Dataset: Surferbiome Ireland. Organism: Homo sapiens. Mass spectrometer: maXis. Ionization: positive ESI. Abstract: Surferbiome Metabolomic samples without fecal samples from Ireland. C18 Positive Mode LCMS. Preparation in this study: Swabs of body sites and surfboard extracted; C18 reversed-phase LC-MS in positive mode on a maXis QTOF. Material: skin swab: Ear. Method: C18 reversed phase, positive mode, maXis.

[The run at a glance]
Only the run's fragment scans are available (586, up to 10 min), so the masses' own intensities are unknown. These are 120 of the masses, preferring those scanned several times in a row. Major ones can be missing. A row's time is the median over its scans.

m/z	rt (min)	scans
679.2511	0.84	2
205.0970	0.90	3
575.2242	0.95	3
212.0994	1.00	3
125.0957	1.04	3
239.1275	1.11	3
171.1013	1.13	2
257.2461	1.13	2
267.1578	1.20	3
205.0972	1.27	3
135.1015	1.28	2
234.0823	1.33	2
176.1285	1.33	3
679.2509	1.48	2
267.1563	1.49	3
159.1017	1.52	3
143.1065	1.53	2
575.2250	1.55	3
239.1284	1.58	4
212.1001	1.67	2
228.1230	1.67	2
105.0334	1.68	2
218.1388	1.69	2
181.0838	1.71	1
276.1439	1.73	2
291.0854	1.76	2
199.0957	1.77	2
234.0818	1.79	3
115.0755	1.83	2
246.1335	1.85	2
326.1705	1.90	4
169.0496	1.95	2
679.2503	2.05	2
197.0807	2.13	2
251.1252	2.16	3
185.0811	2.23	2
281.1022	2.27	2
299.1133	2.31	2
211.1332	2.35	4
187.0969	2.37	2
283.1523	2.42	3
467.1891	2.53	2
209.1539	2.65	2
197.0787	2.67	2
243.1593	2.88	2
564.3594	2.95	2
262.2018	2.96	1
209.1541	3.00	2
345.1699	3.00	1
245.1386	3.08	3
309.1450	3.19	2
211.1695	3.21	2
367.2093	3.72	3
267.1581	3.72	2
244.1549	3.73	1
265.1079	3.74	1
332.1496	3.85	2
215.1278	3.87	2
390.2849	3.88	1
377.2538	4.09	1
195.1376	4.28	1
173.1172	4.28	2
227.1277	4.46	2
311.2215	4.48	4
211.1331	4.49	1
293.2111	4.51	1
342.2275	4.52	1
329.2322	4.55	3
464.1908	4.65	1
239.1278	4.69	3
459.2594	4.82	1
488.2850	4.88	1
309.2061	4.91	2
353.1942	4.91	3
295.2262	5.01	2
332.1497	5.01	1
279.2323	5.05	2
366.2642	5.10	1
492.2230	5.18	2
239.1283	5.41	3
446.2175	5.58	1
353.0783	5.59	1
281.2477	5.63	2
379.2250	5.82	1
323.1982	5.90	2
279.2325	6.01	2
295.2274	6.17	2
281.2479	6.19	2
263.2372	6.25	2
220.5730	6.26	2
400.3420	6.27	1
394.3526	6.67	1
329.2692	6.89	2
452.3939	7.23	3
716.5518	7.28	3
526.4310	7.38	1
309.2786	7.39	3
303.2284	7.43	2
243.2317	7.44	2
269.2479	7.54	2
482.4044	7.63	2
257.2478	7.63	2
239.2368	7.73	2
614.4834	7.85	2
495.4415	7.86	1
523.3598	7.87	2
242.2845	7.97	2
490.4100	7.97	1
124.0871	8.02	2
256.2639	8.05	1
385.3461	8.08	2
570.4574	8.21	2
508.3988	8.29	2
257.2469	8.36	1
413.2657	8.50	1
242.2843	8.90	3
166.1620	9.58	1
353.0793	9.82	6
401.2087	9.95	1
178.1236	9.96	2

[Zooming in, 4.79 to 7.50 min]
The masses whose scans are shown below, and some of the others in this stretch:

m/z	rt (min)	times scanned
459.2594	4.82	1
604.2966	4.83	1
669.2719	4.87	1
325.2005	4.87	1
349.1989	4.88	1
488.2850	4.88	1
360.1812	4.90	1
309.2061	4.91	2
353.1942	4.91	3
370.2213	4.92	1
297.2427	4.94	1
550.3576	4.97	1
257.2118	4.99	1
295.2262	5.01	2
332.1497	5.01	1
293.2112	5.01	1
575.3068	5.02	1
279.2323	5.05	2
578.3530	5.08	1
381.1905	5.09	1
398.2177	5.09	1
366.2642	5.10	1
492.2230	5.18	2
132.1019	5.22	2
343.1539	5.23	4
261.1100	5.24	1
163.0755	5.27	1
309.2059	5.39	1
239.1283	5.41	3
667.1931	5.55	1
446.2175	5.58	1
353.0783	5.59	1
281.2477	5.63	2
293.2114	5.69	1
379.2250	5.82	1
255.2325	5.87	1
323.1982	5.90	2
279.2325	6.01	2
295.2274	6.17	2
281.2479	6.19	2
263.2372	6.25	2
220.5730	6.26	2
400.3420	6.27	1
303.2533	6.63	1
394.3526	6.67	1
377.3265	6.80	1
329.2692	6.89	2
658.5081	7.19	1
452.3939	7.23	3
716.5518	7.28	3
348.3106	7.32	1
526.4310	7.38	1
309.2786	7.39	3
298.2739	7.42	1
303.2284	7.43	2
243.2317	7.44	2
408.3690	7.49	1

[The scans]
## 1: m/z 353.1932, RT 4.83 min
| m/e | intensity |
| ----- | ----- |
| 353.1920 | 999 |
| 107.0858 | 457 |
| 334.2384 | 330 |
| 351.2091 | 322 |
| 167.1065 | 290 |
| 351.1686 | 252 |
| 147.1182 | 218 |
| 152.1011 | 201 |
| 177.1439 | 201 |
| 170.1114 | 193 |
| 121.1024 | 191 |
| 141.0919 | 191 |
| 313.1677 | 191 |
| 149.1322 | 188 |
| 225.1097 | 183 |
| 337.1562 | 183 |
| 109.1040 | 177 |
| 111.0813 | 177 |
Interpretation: Tentative composition C17H30NaO6+. Another ion of the same compound would help confirm this.

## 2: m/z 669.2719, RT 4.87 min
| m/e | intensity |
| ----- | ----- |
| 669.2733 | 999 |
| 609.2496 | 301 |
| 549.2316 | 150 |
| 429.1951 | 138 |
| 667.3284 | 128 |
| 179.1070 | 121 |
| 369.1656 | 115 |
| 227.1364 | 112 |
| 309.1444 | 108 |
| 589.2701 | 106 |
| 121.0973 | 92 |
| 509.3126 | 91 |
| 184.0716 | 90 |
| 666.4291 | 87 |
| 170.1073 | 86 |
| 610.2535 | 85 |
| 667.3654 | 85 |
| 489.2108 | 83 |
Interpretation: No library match. No confident formula. Mass differences fit C2H4O2 to 609.2496.

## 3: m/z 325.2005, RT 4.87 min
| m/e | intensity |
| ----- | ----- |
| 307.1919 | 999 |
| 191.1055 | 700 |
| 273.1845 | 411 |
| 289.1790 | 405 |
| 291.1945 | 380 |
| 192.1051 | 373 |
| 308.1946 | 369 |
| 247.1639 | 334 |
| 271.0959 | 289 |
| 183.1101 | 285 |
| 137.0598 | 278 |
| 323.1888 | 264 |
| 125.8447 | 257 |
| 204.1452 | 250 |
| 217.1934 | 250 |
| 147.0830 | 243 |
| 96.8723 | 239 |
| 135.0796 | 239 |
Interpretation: Tentative composition C18H29O5+. A better scan would help confirm this. Much of the strong signal is not assigned to this ion.

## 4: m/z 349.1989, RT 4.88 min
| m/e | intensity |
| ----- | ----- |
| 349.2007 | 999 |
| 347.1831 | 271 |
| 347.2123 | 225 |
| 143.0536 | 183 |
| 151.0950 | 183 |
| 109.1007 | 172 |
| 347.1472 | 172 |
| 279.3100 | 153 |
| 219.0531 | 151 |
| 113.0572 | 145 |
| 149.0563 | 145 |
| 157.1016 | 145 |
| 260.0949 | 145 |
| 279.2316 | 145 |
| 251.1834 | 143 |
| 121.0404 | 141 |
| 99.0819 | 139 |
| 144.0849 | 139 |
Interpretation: Tentative composition C18H30NaO5+. Another ion of the same compound would help confirm this.

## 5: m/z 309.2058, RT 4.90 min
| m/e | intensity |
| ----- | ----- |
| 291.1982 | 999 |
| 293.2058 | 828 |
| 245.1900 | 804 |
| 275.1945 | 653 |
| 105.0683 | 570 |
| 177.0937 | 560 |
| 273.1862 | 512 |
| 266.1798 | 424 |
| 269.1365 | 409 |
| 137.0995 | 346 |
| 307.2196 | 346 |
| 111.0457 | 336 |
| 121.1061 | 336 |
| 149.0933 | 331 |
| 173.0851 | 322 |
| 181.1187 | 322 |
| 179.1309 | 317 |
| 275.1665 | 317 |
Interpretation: Tentative composition C18H29O4+. A better scan would help confirm this. Much of the strong signal is not assigned to this ion.

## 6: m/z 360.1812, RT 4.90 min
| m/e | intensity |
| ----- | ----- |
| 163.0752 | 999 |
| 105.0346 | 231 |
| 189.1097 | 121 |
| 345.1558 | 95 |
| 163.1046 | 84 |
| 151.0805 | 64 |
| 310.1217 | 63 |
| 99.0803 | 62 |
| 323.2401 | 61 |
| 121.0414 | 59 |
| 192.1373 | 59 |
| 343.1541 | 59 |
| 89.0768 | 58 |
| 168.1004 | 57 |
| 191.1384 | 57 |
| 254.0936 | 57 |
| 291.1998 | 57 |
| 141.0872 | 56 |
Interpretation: Tentative composition C20H26NO5+.
Annotated peaks:
  99.0803 C6H11O+
  163.0752 C10H11O2+
  192.1373 C12H18NO+
  343.1541 C20H23O5+

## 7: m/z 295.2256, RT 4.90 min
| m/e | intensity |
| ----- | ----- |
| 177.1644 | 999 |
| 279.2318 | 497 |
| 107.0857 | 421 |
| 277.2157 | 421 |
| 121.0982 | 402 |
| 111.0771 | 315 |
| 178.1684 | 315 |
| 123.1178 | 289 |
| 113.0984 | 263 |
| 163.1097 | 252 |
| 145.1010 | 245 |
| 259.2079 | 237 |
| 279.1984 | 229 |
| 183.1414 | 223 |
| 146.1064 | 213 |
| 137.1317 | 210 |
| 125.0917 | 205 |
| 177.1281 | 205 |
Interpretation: The ion is C18H31O3+. A better scan would help confirm this. Much of the strong signal is not assigned to this ion.

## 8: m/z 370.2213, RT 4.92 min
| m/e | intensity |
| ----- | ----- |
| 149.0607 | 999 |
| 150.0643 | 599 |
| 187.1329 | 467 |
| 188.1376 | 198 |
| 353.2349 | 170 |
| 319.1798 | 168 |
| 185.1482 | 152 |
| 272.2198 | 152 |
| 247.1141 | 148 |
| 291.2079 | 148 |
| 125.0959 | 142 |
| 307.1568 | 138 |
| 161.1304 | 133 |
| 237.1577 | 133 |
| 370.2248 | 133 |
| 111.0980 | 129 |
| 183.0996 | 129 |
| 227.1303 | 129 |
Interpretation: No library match. No confident formula.

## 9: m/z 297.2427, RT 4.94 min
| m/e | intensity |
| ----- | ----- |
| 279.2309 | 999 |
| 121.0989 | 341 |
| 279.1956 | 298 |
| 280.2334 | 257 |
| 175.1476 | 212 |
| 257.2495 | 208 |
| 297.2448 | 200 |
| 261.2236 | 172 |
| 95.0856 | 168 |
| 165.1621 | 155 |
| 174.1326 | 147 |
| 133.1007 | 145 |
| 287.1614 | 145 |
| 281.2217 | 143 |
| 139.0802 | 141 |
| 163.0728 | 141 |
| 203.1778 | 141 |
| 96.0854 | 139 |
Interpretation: The ion is C18H33O3+. Much of the strong signal is not assigned to this ion.

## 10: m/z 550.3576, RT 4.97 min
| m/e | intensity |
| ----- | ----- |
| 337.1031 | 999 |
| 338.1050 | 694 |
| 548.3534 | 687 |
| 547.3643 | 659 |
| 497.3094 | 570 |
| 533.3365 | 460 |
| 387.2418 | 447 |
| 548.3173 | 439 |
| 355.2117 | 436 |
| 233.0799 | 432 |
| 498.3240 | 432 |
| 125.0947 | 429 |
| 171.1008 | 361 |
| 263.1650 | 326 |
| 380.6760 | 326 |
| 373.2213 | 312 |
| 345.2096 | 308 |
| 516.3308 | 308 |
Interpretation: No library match. No confident formula.

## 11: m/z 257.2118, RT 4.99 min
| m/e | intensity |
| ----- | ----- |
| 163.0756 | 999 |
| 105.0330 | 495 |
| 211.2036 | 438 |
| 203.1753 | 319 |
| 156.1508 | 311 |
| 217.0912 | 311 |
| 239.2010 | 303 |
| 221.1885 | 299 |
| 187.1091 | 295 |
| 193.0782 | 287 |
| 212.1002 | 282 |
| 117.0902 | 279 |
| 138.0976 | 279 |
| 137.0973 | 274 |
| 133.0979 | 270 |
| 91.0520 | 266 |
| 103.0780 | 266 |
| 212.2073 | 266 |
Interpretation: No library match. No confident formula. Mass differences fit H2O to 239.2010.

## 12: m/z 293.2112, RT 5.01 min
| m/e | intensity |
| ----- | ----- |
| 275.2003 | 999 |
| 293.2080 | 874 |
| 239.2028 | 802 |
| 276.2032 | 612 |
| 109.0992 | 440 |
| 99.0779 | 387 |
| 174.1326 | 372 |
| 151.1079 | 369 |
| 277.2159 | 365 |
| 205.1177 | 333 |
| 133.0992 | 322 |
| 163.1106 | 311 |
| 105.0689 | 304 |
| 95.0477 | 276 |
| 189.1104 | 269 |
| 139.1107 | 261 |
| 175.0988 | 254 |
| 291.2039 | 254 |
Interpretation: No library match. No confident formula. Mass differences fit H2O to 275.2003.

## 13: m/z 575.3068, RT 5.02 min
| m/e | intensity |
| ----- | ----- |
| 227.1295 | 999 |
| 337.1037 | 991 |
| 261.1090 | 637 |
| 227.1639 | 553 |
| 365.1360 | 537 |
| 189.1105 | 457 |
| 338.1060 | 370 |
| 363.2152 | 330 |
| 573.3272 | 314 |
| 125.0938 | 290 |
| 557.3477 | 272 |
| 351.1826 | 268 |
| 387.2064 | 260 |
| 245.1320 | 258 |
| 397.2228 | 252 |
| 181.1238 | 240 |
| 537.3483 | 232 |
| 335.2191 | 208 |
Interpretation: The ion is C28H47O12+. A better scan would help confirm this. Much of the strong signal is not assigned to this ion.

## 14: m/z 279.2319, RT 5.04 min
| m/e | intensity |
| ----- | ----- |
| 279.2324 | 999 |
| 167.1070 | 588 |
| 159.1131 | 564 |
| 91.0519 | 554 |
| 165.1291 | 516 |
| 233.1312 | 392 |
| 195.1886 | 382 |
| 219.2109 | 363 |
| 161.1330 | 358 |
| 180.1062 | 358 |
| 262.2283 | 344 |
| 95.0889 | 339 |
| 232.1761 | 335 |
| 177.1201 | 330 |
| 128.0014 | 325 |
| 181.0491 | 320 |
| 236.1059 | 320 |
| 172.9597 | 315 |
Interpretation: The ion is C18H31O2+. Much of the strong signal is not assigned to this ion.

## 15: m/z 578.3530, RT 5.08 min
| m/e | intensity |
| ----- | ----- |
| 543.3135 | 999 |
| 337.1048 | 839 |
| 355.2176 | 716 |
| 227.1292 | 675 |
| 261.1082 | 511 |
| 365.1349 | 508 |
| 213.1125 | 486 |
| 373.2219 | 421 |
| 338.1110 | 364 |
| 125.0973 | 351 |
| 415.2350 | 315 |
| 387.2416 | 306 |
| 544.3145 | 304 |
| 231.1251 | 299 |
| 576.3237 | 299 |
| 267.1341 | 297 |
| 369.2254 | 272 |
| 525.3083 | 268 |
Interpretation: Tentative composition C28H52NO11+. A better scan would help confirm this.

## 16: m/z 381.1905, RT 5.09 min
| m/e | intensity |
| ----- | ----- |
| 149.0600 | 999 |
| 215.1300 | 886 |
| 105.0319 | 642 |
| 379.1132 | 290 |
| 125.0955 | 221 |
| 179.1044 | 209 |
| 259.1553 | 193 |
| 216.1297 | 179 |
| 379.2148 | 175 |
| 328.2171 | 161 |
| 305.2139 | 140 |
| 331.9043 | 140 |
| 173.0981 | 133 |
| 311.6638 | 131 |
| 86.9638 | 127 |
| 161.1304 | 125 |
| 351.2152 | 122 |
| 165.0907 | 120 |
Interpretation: Tentative composition C20H29O7+. A better scan would help confirm this. Much of the strong signal is not assigned to this ion.

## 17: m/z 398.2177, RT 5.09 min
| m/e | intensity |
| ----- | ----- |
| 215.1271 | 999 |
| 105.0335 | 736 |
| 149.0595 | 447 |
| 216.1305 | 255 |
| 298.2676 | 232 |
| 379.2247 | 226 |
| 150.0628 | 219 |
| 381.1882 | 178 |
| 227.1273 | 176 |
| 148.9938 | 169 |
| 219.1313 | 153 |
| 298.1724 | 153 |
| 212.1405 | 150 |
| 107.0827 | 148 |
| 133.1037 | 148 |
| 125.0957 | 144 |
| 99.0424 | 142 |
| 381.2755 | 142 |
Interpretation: Tentative composition C20H32NO7+.

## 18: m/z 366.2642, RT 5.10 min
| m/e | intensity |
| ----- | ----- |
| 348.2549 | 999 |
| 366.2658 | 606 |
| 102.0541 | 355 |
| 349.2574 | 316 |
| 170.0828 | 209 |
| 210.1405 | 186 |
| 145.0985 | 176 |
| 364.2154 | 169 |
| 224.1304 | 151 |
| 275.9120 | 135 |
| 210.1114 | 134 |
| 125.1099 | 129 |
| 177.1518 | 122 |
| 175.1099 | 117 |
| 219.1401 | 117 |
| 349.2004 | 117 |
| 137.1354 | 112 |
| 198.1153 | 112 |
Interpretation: Tentative composition C21H36NO4+.

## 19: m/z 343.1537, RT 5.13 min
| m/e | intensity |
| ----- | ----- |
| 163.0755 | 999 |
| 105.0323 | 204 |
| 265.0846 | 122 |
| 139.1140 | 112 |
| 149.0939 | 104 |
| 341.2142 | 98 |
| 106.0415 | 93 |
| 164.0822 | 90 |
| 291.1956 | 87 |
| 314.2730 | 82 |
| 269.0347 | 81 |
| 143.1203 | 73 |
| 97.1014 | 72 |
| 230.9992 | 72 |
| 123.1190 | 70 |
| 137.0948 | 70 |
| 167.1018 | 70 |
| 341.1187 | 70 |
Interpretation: Likely Di(propylene glycol) dibenzoate, CC(COCC(C)OC(=O)c1ccccc1)OC(=O)c1ccccc1 or a close isomer (C20H22O5, [M+H]+).
Possible structures for C20H22O5 [M+H]+ (probability):
  Di(propylene glycol) dibenzoate, CC(COCC(C)OC(=O)c1ccccc1)OC(=O)c1ccccc1 (0.43)
  3-(3-benzoyloxypropoxy)propyl benzoate, O=C(OCCCOCCCOC(=O)c1ccccc1)c1ccccc1 (0.06)
  2-(2-benzoyloxypropoxy)propyl benzoate, CC(COC(=O)c1ccccc1)OCC(C)OC(=O)c1ccccc1 (0.05)
  other (0.46)
Annotated peaks:
  97.1014 C7H13+
  163.0755 C10H11O2+
  265.0846 C17H13O3+

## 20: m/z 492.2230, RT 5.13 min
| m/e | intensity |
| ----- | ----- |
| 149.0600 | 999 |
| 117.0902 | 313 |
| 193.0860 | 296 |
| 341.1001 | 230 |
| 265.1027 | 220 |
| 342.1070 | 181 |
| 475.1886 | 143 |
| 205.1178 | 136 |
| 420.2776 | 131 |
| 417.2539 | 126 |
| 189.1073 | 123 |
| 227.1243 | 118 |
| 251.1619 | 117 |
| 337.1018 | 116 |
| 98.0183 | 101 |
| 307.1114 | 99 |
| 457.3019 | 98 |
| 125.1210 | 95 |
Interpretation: C25H34NO9+; most likely C25H30O9 as [M+NH4]+. No structure assigned. A better scan would help confirm this.
Annotated peaks:
  117.0902 C6H13O2+
  149.0600 C9H9O2+
  193.0860 C11H13O3+
  265.1027 C21H13+

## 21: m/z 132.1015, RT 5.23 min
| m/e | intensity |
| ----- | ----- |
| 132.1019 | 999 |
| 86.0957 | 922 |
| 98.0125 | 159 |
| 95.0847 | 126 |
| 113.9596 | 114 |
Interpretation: C6H14NO2+; most likely C6H13NO2 as [M+H]+. No structure assigned.
Possible structures for C6H13NO2 [M+H]+ (probability):
  Isoleucine, CCC(C)C(N)C(=O)O (0.26)
  Leucine, CC(C)CC(N)C(=O)O (0.04)
  other (0.70)
Annotated peaks:
  86.0957 C5H12N+
  132.1019 C6H14NO2+ (precursor)

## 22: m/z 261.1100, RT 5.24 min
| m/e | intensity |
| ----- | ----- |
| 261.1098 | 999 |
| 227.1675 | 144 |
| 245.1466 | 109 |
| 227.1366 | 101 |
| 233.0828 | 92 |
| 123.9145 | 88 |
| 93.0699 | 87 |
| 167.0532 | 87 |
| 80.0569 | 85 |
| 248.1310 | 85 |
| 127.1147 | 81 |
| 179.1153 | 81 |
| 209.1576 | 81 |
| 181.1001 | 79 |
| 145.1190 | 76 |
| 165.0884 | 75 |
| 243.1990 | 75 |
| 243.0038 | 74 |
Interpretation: Tentative composition C13H18NaO4+. A better scan would help confirm this.

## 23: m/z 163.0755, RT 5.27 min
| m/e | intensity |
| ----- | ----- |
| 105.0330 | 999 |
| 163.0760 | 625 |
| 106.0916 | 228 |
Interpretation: C10H11O2+; most likely C10H10O2 as [M+H]+. No structure assigned. A better scan would help confirm this.
Possible structures for C10H10O2 [M+H]+ (probability):
  Allyl benzoate, C=CCOC(=O)c1ccccc1 (0.20)
  Benzoylacetone, CC(=O)CC(=O)c1ccccc1 (0.09)
  1-(7-methoxycyclohepta-1,3,4,6-tetraen-1-yl)ethanone, COC1=CC=C=CC=C1C(C)=O (0.04)
  other (0.67)
Annotated peaks:
  105.0330 C7H5O+
  163.0760 C10H11O2+ (precursor)

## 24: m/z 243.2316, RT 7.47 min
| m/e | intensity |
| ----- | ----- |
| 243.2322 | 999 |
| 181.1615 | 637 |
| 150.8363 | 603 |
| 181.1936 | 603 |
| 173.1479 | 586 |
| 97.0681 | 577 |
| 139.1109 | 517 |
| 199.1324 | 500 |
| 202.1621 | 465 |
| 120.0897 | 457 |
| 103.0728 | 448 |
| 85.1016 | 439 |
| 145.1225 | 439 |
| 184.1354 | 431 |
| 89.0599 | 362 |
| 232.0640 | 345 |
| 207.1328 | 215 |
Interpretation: The ion is C15H31O2+. A better scan would help confirm this.

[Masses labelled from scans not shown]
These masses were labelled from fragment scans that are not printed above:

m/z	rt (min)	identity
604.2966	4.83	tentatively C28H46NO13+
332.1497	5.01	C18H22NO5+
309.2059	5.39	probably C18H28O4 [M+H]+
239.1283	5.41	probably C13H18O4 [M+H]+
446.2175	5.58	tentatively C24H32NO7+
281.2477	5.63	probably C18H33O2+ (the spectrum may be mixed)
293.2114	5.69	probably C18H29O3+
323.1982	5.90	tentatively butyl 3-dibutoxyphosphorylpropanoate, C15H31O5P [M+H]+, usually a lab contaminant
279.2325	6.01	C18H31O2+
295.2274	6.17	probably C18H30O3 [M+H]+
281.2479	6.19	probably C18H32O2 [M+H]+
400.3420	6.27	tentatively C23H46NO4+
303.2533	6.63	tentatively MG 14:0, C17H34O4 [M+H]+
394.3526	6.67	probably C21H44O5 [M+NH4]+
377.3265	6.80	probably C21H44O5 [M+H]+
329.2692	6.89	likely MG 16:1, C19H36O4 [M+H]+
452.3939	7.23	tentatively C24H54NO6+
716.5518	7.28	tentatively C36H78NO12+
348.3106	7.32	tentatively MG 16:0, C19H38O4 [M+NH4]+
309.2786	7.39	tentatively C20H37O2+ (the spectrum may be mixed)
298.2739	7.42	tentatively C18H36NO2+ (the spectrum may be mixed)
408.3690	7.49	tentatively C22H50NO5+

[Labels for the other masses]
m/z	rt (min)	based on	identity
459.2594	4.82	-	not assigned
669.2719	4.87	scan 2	not assigned
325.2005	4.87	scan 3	tentatively C18H29O5+ (the spectrum may be mixed)
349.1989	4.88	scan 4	tentatively C18H30NaO5+
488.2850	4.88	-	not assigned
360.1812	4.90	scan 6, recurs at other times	tentatively C20H26NO5+ (perhaps background, or a peak's tail)
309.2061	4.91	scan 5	tentatively C18H29O4+ (the spectrum may be mixed)
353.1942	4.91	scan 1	tentatively C17H30NaO6+
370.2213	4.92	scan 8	not assigned
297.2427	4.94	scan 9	probably C18H33O3+ (the spectrum may be mixed)
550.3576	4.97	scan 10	not assigned
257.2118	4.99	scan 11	not assigned
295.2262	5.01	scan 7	probably C18H31O3+ (the spectrum may be mixed)
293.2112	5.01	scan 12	not assigned
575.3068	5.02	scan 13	probably C28H47O12+ (the spectrum may be mixed)
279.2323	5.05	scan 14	probably C18H31O2+ (the spectrum may be mixed)
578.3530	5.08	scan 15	tentatively C28H52NO11+
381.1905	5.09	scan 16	tentatively C20H29O7+ (the spectrum may be mixed)
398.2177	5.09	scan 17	tentatively C20H32NO7+
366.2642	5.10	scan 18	tentatively C21H36NO4+
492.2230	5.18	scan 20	probably C25H30O9 [M+NH4]+
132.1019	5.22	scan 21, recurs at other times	probably C6H13NO2 [M+H]+ (perhaps background, or a peak's tail)
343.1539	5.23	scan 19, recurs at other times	likely Di(propylene glycol) dibenzoate or an isomer, C20H22O5 [M+H]+, usually a lab contaminant (perhaps background, or a peak's tail)
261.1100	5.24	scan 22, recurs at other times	tentatively C13H18NaO4+ (perhaps background, or a peak's tail)
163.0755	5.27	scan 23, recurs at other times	probably C10H10O2 [M+H]+ (perhaps background, or a peak's tail)
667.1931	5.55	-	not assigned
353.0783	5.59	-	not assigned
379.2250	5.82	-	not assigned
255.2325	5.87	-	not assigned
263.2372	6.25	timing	probably [M+H-H2O]+ of the molecule that gives 281.2479 (C18H32O2)
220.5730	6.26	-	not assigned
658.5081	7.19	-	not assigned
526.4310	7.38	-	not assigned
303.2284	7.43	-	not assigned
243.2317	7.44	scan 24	probably C15H31O2+

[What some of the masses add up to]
- At 6.19 min, 2 masses probably come from one molecule, C18H32O2: 281.2479 [M+H]+ and 263.2372 [M+H-H2O]+.